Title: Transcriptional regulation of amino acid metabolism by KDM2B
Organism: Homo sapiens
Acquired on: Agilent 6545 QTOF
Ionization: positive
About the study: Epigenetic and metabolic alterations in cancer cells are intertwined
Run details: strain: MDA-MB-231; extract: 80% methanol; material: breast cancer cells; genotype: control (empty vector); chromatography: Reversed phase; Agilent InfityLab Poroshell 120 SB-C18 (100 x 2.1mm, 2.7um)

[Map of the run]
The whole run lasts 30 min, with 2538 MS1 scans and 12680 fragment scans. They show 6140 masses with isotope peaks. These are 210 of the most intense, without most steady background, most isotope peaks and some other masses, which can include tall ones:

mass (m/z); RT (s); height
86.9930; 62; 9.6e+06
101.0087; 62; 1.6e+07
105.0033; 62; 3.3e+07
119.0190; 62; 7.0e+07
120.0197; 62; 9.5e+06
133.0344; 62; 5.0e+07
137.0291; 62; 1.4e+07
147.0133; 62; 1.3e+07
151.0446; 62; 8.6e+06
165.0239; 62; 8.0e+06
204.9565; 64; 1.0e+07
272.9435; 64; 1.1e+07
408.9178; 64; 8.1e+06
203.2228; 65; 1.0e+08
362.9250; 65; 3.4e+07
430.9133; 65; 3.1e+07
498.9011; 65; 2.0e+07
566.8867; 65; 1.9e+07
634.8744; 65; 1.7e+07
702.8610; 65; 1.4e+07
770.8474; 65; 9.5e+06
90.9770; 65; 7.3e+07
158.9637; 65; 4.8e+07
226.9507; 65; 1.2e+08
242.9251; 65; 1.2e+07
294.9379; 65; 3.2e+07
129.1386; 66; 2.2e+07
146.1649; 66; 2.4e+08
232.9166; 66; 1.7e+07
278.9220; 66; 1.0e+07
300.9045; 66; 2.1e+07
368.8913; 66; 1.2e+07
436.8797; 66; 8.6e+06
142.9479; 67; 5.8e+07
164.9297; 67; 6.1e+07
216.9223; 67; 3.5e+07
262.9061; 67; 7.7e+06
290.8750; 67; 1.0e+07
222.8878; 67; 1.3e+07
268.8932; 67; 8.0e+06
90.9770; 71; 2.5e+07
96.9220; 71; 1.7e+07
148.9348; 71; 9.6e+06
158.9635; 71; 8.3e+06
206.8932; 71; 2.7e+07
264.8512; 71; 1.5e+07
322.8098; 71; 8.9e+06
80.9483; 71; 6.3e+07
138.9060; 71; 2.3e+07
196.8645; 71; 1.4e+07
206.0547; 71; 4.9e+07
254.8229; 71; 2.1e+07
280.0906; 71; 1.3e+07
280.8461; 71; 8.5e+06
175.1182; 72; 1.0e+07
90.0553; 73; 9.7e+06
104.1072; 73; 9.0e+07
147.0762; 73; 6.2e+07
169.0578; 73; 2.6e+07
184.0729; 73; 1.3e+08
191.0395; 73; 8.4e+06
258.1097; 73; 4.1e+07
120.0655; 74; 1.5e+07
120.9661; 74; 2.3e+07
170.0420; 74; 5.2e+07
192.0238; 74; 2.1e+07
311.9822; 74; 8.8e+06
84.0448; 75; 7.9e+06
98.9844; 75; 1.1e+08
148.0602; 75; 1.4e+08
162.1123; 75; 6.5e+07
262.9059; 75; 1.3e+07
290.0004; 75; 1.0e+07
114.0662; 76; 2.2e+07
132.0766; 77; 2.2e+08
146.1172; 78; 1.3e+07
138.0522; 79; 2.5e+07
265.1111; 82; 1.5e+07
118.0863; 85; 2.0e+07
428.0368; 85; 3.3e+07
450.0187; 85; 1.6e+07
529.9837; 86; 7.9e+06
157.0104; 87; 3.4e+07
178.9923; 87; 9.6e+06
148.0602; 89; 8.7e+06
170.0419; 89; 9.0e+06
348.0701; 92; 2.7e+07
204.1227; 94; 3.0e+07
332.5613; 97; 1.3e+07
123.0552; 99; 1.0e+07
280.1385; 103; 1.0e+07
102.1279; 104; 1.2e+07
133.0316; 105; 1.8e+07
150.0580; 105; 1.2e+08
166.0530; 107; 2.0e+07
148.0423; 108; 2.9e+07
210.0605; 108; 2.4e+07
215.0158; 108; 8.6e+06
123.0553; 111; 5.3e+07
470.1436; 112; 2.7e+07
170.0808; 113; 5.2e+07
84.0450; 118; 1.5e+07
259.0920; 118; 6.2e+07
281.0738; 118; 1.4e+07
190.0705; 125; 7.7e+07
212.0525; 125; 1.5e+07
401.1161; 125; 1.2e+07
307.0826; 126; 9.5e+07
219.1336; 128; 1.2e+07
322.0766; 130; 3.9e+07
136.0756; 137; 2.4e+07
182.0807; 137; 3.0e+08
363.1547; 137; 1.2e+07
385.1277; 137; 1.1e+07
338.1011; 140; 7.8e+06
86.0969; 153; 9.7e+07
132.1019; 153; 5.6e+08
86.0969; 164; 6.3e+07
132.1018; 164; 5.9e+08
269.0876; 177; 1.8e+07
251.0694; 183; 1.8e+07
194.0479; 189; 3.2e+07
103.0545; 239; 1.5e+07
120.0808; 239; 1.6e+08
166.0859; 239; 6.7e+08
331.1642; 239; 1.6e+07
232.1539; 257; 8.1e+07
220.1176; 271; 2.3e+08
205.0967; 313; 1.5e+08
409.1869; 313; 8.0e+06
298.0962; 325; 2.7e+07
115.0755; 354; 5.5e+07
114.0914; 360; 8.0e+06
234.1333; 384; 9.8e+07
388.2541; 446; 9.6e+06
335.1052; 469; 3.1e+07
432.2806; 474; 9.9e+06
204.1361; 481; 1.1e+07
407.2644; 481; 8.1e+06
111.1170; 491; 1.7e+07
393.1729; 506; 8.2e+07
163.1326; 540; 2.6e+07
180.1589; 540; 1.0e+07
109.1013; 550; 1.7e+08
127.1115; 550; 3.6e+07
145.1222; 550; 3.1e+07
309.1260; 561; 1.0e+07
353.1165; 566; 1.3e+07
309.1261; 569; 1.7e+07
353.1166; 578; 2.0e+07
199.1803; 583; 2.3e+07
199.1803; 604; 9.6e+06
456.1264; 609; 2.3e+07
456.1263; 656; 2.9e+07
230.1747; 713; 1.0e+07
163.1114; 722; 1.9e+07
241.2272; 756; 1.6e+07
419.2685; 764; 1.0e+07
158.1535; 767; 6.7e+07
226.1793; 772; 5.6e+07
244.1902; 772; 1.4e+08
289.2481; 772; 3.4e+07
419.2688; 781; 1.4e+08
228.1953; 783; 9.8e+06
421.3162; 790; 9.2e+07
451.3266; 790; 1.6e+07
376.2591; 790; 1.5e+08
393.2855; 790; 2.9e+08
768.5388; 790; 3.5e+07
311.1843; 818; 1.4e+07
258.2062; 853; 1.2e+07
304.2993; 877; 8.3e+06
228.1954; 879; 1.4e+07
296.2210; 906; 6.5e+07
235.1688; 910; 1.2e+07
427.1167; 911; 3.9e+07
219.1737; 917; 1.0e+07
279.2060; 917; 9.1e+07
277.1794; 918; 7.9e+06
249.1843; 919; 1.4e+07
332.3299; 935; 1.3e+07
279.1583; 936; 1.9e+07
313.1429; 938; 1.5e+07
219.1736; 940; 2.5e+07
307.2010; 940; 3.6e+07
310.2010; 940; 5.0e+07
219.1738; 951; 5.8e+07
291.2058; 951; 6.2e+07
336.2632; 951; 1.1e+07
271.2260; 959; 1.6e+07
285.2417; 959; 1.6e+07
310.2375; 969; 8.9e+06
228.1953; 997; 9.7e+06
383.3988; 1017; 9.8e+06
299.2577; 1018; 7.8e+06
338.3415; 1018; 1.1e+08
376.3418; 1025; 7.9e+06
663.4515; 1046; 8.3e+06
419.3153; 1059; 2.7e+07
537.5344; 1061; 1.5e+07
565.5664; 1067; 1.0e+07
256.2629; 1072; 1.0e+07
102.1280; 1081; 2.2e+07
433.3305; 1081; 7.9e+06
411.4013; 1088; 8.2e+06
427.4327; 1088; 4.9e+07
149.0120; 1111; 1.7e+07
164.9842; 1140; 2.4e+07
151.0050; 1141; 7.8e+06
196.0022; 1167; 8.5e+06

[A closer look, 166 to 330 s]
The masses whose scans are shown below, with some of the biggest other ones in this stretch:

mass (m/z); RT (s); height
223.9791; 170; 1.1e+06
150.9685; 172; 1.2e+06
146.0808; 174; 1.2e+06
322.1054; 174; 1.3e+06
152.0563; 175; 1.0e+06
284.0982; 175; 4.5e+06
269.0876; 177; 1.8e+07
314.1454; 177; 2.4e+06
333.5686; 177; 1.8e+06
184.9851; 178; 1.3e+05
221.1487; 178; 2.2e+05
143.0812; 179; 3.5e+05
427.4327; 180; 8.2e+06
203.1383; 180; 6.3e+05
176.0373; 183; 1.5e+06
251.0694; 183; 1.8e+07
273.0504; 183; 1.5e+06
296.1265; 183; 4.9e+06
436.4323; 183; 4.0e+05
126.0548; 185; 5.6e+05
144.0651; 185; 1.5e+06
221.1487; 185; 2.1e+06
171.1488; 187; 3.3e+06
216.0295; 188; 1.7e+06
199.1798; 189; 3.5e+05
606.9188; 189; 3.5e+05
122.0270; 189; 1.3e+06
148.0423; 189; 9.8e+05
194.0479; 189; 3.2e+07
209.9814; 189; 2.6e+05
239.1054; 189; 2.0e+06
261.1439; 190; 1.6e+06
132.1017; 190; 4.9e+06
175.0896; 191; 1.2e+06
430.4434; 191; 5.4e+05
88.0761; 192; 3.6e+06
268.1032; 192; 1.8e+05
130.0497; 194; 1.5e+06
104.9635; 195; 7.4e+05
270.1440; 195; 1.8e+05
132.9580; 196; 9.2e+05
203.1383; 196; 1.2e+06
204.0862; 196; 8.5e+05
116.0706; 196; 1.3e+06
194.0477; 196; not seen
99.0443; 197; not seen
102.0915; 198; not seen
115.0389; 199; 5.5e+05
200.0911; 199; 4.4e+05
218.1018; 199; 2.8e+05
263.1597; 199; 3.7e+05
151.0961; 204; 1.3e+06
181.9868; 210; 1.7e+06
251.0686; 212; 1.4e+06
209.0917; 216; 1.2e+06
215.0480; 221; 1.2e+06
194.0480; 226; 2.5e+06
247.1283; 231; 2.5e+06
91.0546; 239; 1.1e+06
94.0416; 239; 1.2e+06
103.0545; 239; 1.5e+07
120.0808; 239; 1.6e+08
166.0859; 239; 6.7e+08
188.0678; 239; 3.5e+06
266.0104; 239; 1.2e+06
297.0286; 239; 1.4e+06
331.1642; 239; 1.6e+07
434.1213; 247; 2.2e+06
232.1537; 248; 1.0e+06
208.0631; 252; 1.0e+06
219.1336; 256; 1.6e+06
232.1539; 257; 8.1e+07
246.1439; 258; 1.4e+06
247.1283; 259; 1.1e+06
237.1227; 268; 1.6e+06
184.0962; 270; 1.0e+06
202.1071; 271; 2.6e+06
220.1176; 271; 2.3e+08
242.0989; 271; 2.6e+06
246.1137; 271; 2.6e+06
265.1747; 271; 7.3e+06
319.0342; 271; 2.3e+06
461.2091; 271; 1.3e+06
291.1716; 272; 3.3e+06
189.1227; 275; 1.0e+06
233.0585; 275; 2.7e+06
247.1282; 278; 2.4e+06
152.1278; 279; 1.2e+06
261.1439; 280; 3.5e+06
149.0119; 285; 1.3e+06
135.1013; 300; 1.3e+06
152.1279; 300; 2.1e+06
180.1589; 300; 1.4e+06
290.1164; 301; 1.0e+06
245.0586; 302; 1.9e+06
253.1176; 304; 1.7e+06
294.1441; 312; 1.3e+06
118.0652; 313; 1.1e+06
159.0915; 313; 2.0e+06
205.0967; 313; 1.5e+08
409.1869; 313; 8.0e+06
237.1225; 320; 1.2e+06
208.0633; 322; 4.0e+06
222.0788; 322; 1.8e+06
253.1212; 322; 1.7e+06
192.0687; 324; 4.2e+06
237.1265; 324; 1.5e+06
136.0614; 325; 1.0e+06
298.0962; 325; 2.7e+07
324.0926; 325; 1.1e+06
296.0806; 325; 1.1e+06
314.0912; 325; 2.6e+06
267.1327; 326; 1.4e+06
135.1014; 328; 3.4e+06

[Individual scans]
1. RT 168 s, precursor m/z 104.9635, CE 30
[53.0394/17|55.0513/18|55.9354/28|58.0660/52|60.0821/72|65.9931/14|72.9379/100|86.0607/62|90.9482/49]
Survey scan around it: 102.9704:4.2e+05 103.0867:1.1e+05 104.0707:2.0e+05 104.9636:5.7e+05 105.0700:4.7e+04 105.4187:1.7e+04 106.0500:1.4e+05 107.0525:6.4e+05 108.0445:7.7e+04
Reads as iron adduct ion (FeCH5O2+).

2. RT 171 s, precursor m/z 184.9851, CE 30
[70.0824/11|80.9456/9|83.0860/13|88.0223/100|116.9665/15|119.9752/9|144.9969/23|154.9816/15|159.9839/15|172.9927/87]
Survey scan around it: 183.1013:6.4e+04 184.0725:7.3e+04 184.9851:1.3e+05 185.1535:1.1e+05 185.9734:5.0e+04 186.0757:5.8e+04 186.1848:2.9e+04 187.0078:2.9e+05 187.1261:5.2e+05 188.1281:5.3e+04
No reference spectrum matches. No formula scored well.

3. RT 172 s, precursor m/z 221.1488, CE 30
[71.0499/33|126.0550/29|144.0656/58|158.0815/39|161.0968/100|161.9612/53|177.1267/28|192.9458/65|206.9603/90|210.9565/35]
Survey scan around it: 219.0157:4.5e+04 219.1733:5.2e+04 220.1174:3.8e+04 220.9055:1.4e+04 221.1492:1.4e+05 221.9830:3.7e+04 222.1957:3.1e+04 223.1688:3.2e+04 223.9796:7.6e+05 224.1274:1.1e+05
Ion formula C9H21N2O4+; adduct and structure open. Another ion of the same compound would help confirm this. Some main peaks are unassigned, so the spectrum may be mixed.

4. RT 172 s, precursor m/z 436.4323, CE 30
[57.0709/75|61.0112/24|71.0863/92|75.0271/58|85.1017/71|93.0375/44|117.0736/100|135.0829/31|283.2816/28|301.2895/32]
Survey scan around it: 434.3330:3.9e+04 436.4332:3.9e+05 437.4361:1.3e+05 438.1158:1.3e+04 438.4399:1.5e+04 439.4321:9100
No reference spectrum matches. No formula scored well. Small ions: 85.1017 C6H13+.

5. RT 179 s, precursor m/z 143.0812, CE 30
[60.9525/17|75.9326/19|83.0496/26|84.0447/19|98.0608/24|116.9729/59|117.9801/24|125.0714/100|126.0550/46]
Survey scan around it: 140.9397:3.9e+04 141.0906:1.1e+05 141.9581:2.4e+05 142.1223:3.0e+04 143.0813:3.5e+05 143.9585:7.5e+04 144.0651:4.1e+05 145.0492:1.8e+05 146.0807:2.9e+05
Ion formula C6H11N2O2+; adduct and structure open.
Assigned peaks:
  83.0496 C5H7O+
  84.0447 C4H6NO+
  98.0608 C5H8NO+
  125.0714 C6H9N2O+
  126.0550 C6H8NO2+

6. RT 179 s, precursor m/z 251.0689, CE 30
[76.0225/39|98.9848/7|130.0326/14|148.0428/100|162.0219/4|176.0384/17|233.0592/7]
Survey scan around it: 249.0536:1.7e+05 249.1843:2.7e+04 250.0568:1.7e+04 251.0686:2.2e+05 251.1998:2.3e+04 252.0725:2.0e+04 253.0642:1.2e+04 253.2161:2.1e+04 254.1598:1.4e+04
C8H15N2O5S+; most likely C8H14N2O5S as [M+H]+. No structure assigned. Class: Carboxylic acids and derivatives.
Assigned peaks:
  76.0225 C2H6NS+
  130.0326 C5H8NOS+
  148.0428 C5H10NO2S+
  162.0219 C5H8NO3S+
  176.0384 C6H10NO3S+
  233.0592 C8H13N2O4S+
Ranked candidates for C8H14N2O5S [M+H]+:
  0.21 CC(O)C(=O)NC(CS)C(=O)NCC(=O)O (in silico)
  0.79 other

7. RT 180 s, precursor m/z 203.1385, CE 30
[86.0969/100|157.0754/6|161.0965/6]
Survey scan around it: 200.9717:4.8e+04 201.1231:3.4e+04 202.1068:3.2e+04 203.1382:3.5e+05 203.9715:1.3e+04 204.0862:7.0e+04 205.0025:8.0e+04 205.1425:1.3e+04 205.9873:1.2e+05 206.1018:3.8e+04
C9H19N2O3+; most likely C9H18N2O3 as [M+H]+. No structure assigned.
Assigned peaks:
  86.0969 C5H12N+
Ranked candidates for C9H18N2O3 [M+H]+:
  0.23 Ala-Ile, CCC(C)C(NC(=O)C(C)N)C(=O)O
  0.04 Ala-Leu, CC(C)CC(NC(=O)C(C)N)C(=O)O
  0.73 other

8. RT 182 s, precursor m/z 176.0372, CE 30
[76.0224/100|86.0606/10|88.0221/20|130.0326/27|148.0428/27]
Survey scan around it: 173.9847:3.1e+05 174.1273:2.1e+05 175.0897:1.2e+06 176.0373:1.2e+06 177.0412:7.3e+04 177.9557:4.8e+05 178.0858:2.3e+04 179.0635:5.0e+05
Ion formula C6H10NO3S+; adduct and structure open.
Assigned peaks:
  76.0224 C2H6NS+
  86.0606 C4H8NO+
  88.0221 C3H6NS+
  130.0326 C5H8NOS+
  148.0428 C5H10NO2S+

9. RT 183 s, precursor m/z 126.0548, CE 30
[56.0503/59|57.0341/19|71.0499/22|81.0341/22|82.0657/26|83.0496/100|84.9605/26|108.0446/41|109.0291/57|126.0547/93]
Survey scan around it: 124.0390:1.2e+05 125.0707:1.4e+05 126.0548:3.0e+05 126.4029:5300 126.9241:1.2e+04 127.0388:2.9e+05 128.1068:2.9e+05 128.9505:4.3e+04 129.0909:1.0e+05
Ion formula C6H8NO2+; adduct and structure open.
Assigned peaks:
  56.0503 C3H6N+
  57.0341 C3H5O+
  71.0499 C4H7O+
  81.0341 C5H5O+
  82.0657 C5H8N+
  83.0496 C5H7O+
  108.0446 C6H6NO+
  109.0291 C6H5O2+
  126.0547 C6H8NO2+ (precursor)

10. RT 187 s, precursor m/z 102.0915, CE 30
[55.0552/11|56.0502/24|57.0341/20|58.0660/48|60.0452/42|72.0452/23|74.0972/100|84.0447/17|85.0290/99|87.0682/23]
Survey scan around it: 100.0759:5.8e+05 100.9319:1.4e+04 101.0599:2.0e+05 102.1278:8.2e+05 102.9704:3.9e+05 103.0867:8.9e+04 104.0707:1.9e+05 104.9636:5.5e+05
Ion formula C5H12NO+; adduct and structure open.
Assigned peaks:
  55.0552 C4H7+
  56.0502 C3H6N+
  57.0341 C3H5O+
  58.0660 C3H8N+
  60.0452 C2H6NO+
  72.0452 C3H6NO+
  74.0972 C4H12N+

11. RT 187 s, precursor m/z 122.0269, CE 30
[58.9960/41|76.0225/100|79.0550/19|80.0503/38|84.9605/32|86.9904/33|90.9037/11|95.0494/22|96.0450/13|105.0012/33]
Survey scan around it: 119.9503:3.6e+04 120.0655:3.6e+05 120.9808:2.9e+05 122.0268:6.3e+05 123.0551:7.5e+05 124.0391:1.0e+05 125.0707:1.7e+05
Ion formula C3H8NO2S+; adduct and structure open. May be an in-source fragment.
Assigned peaks:
  58.9960 C2H3S+
  76.0225 C2H6NS+
  86.9904 C3H3OS+
  105.0012 C3H5O2S+

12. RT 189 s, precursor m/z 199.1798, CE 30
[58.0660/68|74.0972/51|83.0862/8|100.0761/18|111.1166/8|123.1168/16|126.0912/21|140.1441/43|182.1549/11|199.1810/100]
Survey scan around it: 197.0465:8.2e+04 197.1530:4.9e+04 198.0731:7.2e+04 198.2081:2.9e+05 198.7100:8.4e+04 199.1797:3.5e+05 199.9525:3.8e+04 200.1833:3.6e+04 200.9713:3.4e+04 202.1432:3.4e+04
Ion formula probably C11H23N2O+.
Assigned peaks:
  58.0660 C3H8N+
  74.0972 C4H12N+
  83.0862 C6H11+
  100.0761 C5H10NO+
  111.1166 C8H15+
  123.1168 C9H15+
  126.0912 C7H12NO+
  140.1441 C9H18N+
  182.1549 C11H20NO+
  199.1810 C11H23N2O+ (precursor)

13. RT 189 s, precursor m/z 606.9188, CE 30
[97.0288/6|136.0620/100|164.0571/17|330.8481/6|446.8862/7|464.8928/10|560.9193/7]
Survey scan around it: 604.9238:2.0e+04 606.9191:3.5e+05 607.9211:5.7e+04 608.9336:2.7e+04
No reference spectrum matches. No formula scored well. Small ions: 164.0571 C6H6N5O+, 136.0620 C5H6N5+, 97.0288 C5H5O2+. Commonly read as 136.0620 (protonated adenine), though other structures fit.

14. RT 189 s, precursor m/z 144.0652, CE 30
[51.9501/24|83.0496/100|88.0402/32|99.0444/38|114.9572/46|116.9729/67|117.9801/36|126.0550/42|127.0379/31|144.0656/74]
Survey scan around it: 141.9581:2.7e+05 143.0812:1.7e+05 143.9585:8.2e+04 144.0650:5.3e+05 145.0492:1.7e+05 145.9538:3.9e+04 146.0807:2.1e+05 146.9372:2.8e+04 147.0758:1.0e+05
Ion formula C6H10NO3+; adduct and structure open. This scan alone may not settle the call.
Assigned peaks:
  83.0496 C5H7O+
  88.0402 C3H6NO2+
  99.0444 C5H7O2+
  126.0550 C6H8NO2+
  144.0656 C6H10NO3+ (precursor)
Ranked candidates for C6H9NO3 [M+H]+:
  0.11 3-(4-oxoazetidin-2-yl)propanoic acid, O=C(O)CCC1CC(=O)N1
  0.89 other

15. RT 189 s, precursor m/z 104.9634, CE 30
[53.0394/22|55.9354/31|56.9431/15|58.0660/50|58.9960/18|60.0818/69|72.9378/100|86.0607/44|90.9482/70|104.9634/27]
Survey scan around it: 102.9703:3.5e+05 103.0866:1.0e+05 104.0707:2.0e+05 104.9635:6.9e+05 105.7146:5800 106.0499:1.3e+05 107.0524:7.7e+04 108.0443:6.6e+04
Reads as iron adduct ion (FeCH5O2+).

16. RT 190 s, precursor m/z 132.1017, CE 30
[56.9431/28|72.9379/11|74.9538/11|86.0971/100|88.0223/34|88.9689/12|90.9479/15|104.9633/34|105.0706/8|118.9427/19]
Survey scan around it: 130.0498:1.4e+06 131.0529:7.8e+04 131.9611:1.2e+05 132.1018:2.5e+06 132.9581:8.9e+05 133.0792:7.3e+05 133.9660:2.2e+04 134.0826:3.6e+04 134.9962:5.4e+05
Ion formula C6H14NO2+; adduct and structure open. Some main peaks are unassigned, so the spectrum may be mixed.

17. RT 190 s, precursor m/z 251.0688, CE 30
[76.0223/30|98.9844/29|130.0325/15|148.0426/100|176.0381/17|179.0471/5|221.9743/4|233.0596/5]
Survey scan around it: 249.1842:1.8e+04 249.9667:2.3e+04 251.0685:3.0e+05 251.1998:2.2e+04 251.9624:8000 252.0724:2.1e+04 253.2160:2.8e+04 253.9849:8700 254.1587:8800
C8H15N2O5S+; most likely C8H14N2O5S as [M+H]+. No structure assigned. Class: Carboxylic acids and derivatives.
Assigned peaks:
  76.0223 C2H6NS+
  130.0325 C5H8NOS+
  148.0426 C5H10NO2S+
  176.0381 C6H10NO3S+
  233.0596 C8H13N2O4S+
Ranked candidates for C8H14N2O5S [M+H]+:
  0.21 CC(O)C(=O)NC(CS)C(=O)NCC(=O)O (in silico)
  0.79 other

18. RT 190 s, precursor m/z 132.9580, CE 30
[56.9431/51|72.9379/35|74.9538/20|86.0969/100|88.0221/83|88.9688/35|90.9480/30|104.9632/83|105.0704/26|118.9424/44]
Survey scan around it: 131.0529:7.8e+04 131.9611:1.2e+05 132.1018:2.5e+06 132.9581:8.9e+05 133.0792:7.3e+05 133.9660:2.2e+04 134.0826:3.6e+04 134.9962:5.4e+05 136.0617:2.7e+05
Likely inorganic or metal-containing ion.

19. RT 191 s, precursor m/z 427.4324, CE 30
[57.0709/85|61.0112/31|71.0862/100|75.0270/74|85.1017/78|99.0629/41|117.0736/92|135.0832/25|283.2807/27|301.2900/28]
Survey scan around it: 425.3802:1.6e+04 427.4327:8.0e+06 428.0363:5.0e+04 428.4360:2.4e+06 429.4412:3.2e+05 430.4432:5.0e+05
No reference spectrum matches. No formula scored well. Small ions: 85.1017 C6H13+, 71.0862 C5H11+.

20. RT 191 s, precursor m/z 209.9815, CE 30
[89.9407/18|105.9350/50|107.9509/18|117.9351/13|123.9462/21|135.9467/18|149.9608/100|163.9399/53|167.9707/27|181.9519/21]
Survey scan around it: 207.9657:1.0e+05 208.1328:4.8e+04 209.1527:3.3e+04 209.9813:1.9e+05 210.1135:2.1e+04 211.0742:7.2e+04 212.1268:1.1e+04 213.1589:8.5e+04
Likely inorganic or metal-containing ion.

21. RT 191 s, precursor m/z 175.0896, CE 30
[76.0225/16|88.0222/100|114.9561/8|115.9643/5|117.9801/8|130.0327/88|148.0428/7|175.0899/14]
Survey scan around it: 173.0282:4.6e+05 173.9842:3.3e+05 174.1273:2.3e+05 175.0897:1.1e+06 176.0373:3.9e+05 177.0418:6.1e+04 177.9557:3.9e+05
C7H15N2OS+; most likely C7H14N2OS as [M+H]+. No structure assigned.
Assigned peaks:
  76.0225 C2H6NS+
  88.0222 C3H6NS+
  130.0327 C5H8NOS+
  175.0899 C7H15N2OS+ (precursor)
Ranked candidates for C7H14N2OS [M+H]+:
  0.37 N,N-dimethylmorpholine-4-carbothioamide, CN(C)C(=S)N1CCOCC1
  0.63 other

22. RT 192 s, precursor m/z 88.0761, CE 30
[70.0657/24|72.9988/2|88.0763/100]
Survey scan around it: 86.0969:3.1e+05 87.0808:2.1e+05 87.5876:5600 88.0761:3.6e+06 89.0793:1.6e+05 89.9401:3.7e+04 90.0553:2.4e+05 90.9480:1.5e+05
Ion formula C4H10NO+; adduct and structure open.
Assigned peaks:
  70.0657 C4H8N+
  88.0763 C4H10NO+ (precursor)
Ranked candidates:
  0.28 Diethanolamine, OCCNCCO as [M+H-H2O]+
  0.05 1,2-dimethylaziridin-2-ol, CN1CC1(C)O as [M+H]+
  0.04 2-(1-Aziridinyl)ethanol, OCCN1CC1 as [M+H]+
  0.63 other

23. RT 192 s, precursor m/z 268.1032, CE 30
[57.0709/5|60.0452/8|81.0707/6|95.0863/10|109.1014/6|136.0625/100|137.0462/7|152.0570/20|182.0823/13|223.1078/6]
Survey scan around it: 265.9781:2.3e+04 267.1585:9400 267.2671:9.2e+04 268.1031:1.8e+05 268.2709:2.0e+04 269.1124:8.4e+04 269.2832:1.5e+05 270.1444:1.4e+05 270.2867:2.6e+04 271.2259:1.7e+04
C10H14N5O4+; most likely C10H13N5O4 as [M+H]+. No structure assigned.
Assigned peaks:
  57.0709 C4H9+
  60.0452 C2H6NO+
  81.0707 C6H9+
  95.0863 C7H11+
  136.0625 C5H6N5+
  137.0462 C5H5N4O+
  152.0570 C5H6N5O+
Ranked candidates for C10H13N5O4 [M+H]+:
  0.29 Adenosine, Nc1ncnc2c1ncn2C1OC(CO)C(O)C1O
  0.05 2-(hydroxymethyl)-5-(2-imino-1H-purin-9-yl)oxolane-3,4-diol, N=c1nc2c(c[nH]1)ncn2C1OC(CO)C(O)C1O
  0.66 other

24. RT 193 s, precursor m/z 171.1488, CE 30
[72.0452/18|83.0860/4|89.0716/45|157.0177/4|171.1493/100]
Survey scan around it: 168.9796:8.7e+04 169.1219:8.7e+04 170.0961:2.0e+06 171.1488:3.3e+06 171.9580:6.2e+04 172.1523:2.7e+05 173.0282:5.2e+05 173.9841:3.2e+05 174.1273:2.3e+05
[M+H]+ of C9H18N2O; best candidate, uncertain: 3-Cyclohexyl-1,1-dimethylurea, CN(C)C(=O)NC1CCCCC1.
Assigned peaks:
  72.0452 C3H6NO+
  83.0860 C6H11+
  89.0716 C3H9N2O+
  171.1493 C9H19N2O+ (precursor)
Ranked candidates for C9H18N2O [M+H]+:
  0.65 3-Cyclohexyl-1,1-dimethylurea, CN(C)C(=O)NC1CCCCC1
  0.35 other

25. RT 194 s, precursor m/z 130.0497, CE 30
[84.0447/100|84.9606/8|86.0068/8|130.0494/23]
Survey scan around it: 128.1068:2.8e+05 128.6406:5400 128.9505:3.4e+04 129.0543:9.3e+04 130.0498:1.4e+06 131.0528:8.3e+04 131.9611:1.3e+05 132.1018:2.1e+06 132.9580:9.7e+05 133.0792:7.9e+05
Ion formula C5H8NO3+; adduct and structure open.
Assigned peaks:
  84.0447 C4H6NO+
  130.0494 C5H8NO3+ (precursor)

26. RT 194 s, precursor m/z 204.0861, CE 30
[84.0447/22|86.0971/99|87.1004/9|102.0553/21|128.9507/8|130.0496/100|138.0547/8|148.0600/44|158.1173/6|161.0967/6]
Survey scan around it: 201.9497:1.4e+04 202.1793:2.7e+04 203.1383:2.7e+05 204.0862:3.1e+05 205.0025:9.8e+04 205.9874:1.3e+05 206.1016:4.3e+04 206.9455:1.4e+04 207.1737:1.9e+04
C8H14NO5+; most likely C8H13NO5 as [M+H]+. No structure assigned.
Assigned peaks:
  84.0447 C4H6NO+
  86.0971 C5H12N+
  102.0553 C4H8NO2+
  130.0496 C5H8NO3+
  138.0547 C7H8NO2+
  148.0600 C5H10NO4+
Ranked candidates for C8H13NO5 [M+H]+:
  0.35 2-(propanoylamino)pentanedioic acid, CCC(=O)NC(CCC(=O)O)C(=O)O
  0.65 other

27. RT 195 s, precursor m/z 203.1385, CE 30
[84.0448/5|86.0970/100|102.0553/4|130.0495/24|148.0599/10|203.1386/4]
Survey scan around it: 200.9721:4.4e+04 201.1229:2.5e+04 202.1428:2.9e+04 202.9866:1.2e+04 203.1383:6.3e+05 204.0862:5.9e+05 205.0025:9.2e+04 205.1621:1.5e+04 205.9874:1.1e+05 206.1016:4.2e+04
C9H19N2O3+; most likely C9H18N2O3 as [M+H]+. No structure assigned.
Assigned peaks:
  84.0448 C4H6NO+
  86.0970 C5H12N+
  102.0553 C4H8NO2+
  130.0495 C5H8NO3+
  203.1386 C9H19N2O3+ (precursor)

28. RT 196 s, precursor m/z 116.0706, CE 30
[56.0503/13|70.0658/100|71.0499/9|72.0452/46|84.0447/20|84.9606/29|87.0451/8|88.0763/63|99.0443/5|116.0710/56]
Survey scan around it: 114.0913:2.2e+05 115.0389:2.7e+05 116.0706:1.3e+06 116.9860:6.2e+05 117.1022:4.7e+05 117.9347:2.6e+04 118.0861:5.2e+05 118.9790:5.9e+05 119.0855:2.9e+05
C5H10NO2+; most likely C5H9NO2 as [M+H]+. No structure assigned.
Assigned peaks:
  56.0503 C3H6N+
  70.0658 C4H8N+
  71.0499 C4H7O+
  72.0452 C3H6NO+
  84.0447 C4H6NO+
  87.0451 C4H7O2+
  88.0763 C4H10NO+
  99.0443 C5H7O2+
  116.0710 C5H10NO2+ (precursor)

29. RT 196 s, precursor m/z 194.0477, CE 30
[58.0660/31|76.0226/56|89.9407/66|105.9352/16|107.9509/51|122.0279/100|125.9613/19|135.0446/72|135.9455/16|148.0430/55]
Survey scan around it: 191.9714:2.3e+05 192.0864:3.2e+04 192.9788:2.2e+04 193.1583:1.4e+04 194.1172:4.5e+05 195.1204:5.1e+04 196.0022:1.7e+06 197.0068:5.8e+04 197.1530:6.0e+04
C6H12NO4S+; most likely C6H11NO4S as [M+H]+. No structure assigned.
Assigned peaks:
  58.0660 C3H8N+
  76.0226 C2H6NS+
  122.0279 C3H8NO2S+
  148.0430 C5H10NO2S+
Ranked candidates for C6H11NO4S [M+H]+:
  0.44 Lactoylcysteine, CC(O)C(=O)NC(CS)C(=O)O
  0.07 O=C(CCO)NC(CS)C(=O)O
  0.49 other

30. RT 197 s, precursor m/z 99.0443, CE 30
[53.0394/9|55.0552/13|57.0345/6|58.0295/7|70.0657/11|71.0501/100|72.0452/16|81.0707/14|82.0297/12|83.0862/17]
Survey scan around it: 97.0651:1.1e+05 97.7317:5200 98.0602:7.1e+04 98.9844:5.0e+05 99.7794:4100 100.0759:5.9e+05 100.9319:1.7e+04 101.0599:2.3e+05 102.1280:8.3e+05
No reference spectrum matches. No formula scored well. Mass differences fit CO to 71.0501, CO2 to 55.0552.

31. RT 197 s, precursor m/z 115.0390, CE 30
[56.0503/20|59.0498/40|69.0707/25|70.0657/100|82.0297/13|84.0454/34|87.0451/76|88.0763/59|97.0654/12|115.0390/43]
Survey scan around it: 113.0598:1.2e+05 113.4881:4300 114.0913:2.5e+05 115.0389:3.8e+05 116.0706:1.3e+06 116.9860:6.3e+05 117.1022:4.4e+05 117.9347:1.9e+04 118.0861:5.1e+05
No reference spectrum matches. No formula scored well. Mass differences fit CO to 87.0451. Small ions: 59.0498 C3H7O+.

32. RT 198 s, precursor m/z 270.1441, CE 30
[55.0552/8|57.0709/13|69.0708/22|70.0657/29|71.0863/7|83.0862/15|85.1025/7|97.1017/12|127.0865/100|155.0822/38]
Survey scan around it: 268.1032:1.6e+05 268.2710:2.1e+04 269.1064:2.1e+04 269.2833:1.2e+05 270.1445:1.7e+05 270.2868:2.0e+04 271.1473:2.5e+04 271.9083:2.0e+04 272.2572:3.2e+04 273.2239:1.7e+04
[M+H]+ of C12H19N3O4; a weak lead is Gly-Pro-Pro, NCC(=O)N1CCCC1C(=O)N1CCCC1C(=O)O or something close to it. Class: Carboxylic acids and derivatives.
Assigned peaks:
  55.0552 C4H7+
  57.0709 C4H9+
  69.0708 C5H9+
  70.0657 C4H8N+
  71.0863 C5H11+
  83.0862 C6H11+
  97.1017 C7H13+
  127.0865 C6H11N2O+
  155.0822 C7H11N2O2+

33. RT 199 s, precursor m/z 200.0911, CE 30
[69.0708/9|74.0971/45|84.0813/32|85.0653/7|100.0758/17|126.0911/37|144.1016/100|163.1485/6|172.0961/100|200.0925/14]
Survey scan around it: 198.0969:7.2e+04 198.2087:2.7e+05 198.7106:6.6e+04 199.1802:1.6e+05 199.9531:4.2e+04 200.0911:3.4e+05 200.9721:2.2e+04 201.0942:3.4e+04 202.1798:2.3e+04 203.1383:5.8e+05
Ion formula probably C9H14NO4+.
Assigned peaks:
  69.0708 C5H9+
  84.0813 C5H10N+
  85.0653 C5H9O+
  100.0758 C5H10NO+
  126.0911 C7H12NO+
  144.1016 C7H14NO2+
  200.0925 C9H14NO4+ (precursor)

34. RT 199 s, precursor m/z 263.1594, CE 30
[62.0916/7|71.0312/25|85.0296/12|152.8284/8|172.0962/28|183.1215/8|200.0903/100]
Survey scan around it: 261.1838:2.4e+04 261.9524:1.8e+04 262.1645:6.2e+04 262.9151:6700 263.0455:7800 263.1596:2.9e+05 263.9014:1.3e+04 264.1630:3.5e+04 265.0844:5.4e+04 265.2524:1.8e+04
Ion formula probably C11H23N2O5+. This scan alone may not settle the call.

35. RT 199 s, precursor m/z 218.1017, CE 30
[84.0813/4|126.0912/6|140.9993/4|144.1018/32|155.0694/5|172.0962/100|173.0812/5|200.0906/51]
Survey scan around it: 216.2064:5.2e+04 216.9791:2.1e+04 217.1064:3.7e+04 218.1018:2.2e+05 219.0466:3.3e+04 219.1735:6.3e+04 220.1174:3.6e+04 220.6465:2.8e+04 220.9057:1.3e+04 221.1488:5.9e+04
Ion formula probably C9H16NO5+. This spectrum alone may not be enough to confirm it.

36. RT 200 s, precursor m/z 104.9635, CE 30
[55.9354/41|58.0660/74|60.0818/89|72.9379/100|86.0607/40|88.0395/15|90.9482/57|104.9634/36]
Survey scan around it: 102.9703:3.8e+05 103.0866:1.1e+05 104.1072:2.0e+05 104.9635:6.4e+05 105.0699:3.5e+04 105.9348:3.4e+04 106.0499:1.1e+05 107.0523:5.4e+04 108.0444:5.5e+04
Reads as iron adduct ion (FeCH5O2+).

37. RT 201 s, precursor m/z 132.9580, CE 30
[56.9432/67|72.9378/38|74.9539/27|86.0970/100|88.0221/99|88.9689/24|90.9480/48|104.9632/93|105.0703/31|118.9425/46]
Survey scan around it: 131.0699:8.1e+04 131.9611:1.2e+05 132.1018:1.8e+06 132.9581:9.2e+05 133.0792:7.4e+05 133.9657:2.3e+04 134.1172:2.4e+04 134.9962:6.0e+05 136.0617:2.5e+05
Likely inorganic or metal-containing ion.

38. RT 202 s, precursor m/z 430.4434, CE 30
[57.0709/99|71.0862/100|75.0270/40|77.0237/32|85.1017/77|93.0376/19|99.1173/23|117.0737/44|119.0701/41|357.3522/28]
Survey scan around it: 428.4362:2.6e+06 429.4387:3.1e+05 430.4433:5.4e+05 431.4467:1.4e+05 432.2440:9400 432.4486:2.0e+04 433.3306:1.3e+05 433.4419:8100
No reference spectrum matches. No formula scored well. Small ions: 99.1173 C7H15+, 85.1017 C6H13+, 77.0237 C2H5O3+, 71.0862 C5H11+.

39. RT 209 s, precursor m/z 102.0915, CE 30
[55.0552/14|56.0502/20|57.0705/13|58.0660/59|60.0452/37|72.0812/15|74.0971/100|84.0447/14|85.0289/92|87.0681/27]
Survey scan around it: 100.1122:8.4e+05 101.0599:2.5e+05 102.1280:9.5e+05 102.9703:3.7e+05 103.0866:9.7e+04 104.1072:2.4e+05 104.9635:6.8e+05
Ion formula C5H12NO+; adduct and structure open.
Assigned peaks:
  55.0552 C4H7+
  56.0502 C3H6N+
  57.0705 C4H9+
  58.0660 C3H8N+
  60.0452 C2H6NO+
  72.0812 C4H10N+
  74.0971 C4H12N+

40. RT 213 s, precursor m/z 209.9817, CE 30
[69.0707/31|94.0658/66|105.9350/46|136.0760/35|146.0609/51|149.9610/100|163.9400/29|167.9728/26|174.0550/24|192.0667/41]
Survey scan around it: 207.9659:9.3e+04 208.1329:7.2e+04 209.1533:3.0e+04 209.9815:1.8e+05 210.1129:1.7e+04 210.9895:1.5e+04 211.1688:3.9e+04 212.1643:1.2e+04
Reads as iron adduct ion (FeC5H9NO3Na+).

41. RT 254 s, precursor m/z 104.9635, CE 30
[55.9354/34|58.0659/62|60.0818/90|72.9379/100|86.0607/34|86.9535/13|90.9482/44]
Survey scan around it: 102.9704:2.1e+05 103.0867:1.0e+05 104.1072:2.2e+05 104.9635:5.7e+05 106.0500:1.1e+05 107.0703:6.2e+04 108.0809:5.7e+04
Reads as iron adduct ion (FeCH5O2+).

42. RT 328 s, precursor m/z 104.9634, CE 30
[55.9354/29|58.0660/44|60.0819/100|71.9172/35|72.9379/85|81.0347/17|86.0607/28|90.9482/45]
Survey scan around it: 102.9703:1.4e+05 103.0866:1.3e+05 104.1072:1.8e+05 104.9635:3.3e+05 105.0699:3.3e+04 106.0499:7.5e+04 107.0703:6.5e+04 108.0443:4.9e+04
Reads as iron adduct ion (FeCH5O2+).

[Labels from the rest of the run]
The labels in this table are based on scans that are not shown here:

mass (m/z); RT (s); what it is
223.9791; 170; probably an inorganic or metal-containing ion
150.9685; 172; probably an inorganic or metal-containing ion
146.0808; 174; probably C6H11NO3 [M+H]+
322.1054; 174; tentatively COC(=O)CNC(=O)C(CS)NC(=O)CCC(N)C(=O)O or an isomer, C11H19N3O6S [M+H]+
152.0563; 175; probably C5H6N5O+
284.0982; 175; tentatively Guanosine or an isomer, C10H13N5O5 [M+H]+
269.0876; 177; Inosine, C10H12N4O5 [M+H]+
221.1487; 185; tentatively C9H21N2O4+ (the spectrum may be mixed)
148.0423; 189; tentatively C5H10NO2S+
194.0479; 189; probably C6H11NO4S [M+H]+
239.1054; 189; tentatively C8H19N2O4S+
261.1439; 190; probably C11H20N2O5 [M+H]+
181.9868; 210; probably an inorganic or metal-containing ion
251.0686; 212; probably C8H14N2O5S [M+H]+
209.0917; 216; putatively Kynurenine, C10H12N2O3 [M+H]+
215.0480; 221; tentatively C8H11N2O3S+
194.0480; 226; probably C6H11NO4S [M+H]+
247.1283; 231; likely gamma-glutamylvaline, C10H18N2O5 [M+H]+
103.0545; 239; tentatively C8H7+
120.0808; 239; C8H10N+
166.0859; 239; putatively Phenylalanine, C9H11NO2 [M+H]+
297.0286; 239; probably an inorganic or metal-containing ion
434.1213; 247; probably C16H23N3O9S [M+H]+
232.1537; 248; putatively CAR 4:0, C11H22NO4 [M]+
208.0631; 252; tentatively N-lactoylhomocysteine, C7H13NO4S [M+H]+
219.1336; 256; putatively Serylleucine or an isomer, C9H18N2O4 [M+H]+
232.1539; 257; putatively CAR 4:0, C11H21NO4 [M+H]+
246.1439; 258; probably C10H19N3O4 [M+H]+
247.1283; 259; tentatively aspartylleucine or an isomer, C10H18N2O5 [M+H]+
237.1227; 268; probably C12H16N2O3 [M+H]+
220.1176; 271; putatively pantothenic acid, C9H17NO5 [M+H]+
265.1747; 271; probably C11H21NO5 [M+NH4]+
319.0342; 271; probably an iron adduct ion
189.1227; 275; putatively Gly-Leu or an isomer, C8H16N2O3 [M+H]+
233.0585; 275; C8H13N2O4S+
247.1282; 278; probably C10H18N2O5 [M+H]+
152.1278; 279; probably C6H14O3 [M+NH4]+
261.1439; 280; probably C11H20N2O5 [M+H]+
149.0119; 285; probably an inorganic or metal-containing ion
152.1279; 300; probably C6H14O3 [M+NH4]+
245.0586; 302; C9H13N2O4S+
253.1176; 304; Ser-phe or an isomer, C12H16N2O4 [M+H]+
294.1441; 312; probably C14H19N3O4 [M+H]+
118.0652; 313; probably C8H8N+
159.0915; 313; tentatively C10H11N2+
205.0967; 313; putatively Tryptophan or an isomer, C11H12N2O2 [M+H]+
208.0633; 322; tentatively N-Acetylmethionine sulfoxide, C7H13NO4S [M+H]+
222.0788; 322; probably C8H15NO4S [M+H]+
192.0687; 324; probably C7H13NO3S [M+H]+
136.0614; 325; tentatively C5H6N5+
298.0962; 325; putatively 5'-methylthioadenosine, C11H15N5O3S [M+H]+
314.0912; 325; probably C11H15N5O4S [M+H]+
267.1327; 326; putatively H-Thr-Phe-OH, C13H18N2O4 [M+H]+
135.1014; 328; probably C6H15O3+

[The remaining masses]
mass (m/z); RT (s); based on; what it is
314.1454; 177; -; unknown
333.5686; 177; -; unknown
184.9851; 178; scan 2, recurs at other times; unknown (perhaps background, or a peak's tail)
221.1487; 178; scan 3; probably C9H21N2O4+ (the spectrum may be mixed)
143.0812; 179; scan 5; C6H11N2O2+
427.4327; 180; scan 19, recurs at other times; unknown (perhaps background, or a peak's tail)
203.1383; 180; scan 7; probably C9H18N2O3 [M+H]+
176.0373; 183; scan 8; C6H10NO3S+
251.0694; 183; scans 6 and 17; probably C8H14N2O5S [M+H]+
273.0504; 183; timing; probably [M+Na]+ of the molecule that gives 251.0694 (C8H14N2O5S)
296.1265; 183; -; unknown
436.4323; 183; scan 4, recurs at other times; unknown (perhaps background, or a peak's tail)
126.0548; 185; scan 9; C6H8NO2+
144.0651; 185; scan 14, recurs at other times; probably C6H10NO3+ (perhaps background, or a peak's tail)
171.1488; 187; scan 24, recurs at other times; tentatively 3-Cyclohexyl-1,1-dimethylurea, C9H18N2O [M+H]+ (perhaps background, or a peak's tail)
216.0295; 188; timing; probably [M+Na]+ of the molecule that gives 194.0479 (C6H11NO4S)
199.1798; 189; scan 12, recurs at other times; tentatively C11H23N2O+ (perhaps background, or a peak's tail)
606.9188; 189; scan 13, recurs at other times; unknown (perhaps background, or a peak's tail)
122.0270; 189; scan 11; C3H8NO2S+
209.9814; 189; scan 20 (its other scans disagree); probably an inorganic or metal-containing ion
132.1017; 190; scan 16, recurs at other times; probably C6H14NO2+ (the spectrum may be mixed) (perhaps background, or a peak's tail)
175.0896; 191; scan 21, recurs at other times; probably C7H14N2OS [M+H]+ (perhaps background, or a peak's tail)
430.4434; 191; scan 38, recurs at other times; unknown (perhaps background, or a peak's tail)
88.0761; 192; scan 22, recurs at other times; C4H10NO+ (perhaps background, or a peak's tail)
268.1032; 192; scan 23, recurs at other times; probably C10H13N5O4 [M+H]+ (perhaps background, or a peak's tail)
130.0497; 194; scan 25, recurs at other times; C5H8NO3+ (perhaps background, or a peak's tail)
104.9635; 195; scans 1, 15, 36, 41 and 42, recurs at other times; probably an iron adduct ion (perhaps background, or a peak's tail)
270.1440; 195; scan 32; tentatively Gly-Pro-Pro or an isomer, C12H19N3O4 [M+H]+
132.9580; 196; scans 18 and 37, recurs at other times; probably an inorganic or metal-containing ion (perhaps background, or a peak's tail)
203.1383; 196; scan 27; probably C9H18N2O3 [M+H]+
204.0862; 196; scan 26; probably C8H13NO5 [M+H]+
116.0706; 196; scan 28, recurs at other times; probably C5H9NO2 [M+H]+ (perhaps background, or a peak's tail)
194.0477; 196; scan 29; probably C6H11NO4S [M+H]+ (not in the survey scan, so doubtful)
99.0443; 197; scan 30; unknown
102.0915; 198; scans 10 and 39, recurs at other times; C5H12NO+ (not in the survey scan, so doubtful) (perhaps background, or a peak's tail)
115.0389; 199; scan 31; unknown
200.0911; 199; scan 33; tentatively C9H14NO4+
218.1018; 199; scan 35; tentatively C9H16NO5+
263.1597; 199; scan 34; tentatively C11H23N2O5+
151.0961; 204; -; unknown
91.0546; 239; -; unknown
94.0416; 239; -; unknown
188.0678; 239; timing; probably [M+Na]+ of the molecule that gives 166.0859 (putatively Phenylalanine)
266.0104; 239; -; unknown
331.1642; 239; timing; probably [2M+H]+ of the molecule that gives 166.0859 (putatively Phenylalanine)
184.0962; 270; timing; probably [M+H-2H2O]+ of the molecule that gives 220.1176 (putatively pantothenic acid)
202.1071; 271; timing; probably [M+H-H2O]+ of the molecule that gives 220.1176 (putatively pantothenic acid)
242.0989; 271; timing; probably [M+Na]+ of the molecule that gives 220.1176 (putatively pantothenic acid)
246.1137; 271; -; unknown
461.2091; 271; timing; probably [2M+Na]+ of the molecule that gives 220.1176 (putatively pantothenic acid)
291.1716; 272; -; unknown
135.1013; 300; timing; probably [M+H]+ of the molecule that gives 152.1279 (C6H14O3)
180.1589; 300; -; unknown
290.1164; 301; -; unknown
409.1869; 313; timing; probably [2M+H]+ of the molecule that gives 205.0967 (putatively Tryptophan or an isomer)
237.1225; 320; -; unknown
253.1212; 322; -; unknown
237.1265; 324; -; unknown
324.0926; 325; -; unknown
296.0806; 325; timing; probably [M+H-H2O]+ of the molecule that gives 314.0912 (C11H15N5O4S)

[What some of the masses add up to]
- At 183 s, 2 masses probably come from one molecule, C8H14N2O5S: 251.0694 [M+H]+ and 273.0504 [M+Na]+.
- At 189 s, 2 masses probably come from one molecule, C6H11NO4S: 194.0479 [M+H]+ and 216.0295 [M+Na]+.
- At 239 s, 3 masses probably come from one molecule, putatively Phenylalanine (C9H11NO2): 166.0859 [M+H]+, 188.0678 [M+Na]+ and 331.1642 [2M+H]+.
- At 271 s, 5 masses probably come from one molecule, putatively pantothenic acid (C9H17NO5): 220.1176 [M+H]+, 242.0989 [M+Na]+, 202.1071 [M+H-H2O]+, 184.0962 [M+H-2H2O]+ and 461.2091 [2M+Na]+.
- At 300 s, 2 masses probably come from one molecule, C6H14O3: 152.1279 [M+NH4]+ and 135.1013 [M+H]+.
- At 313 s, 2 masses probably come from one molecule, putatively Tryptophan or an isomer (C11H12N2O2): 205.0967 [M+H]+ and 409.1869 [2M+H]+.
- At 325 s, 2 masses probably come from one molecule, C11H15N5O4S: 314.0912 [M+H]+ and 296.0806 [M+H-H2O]+.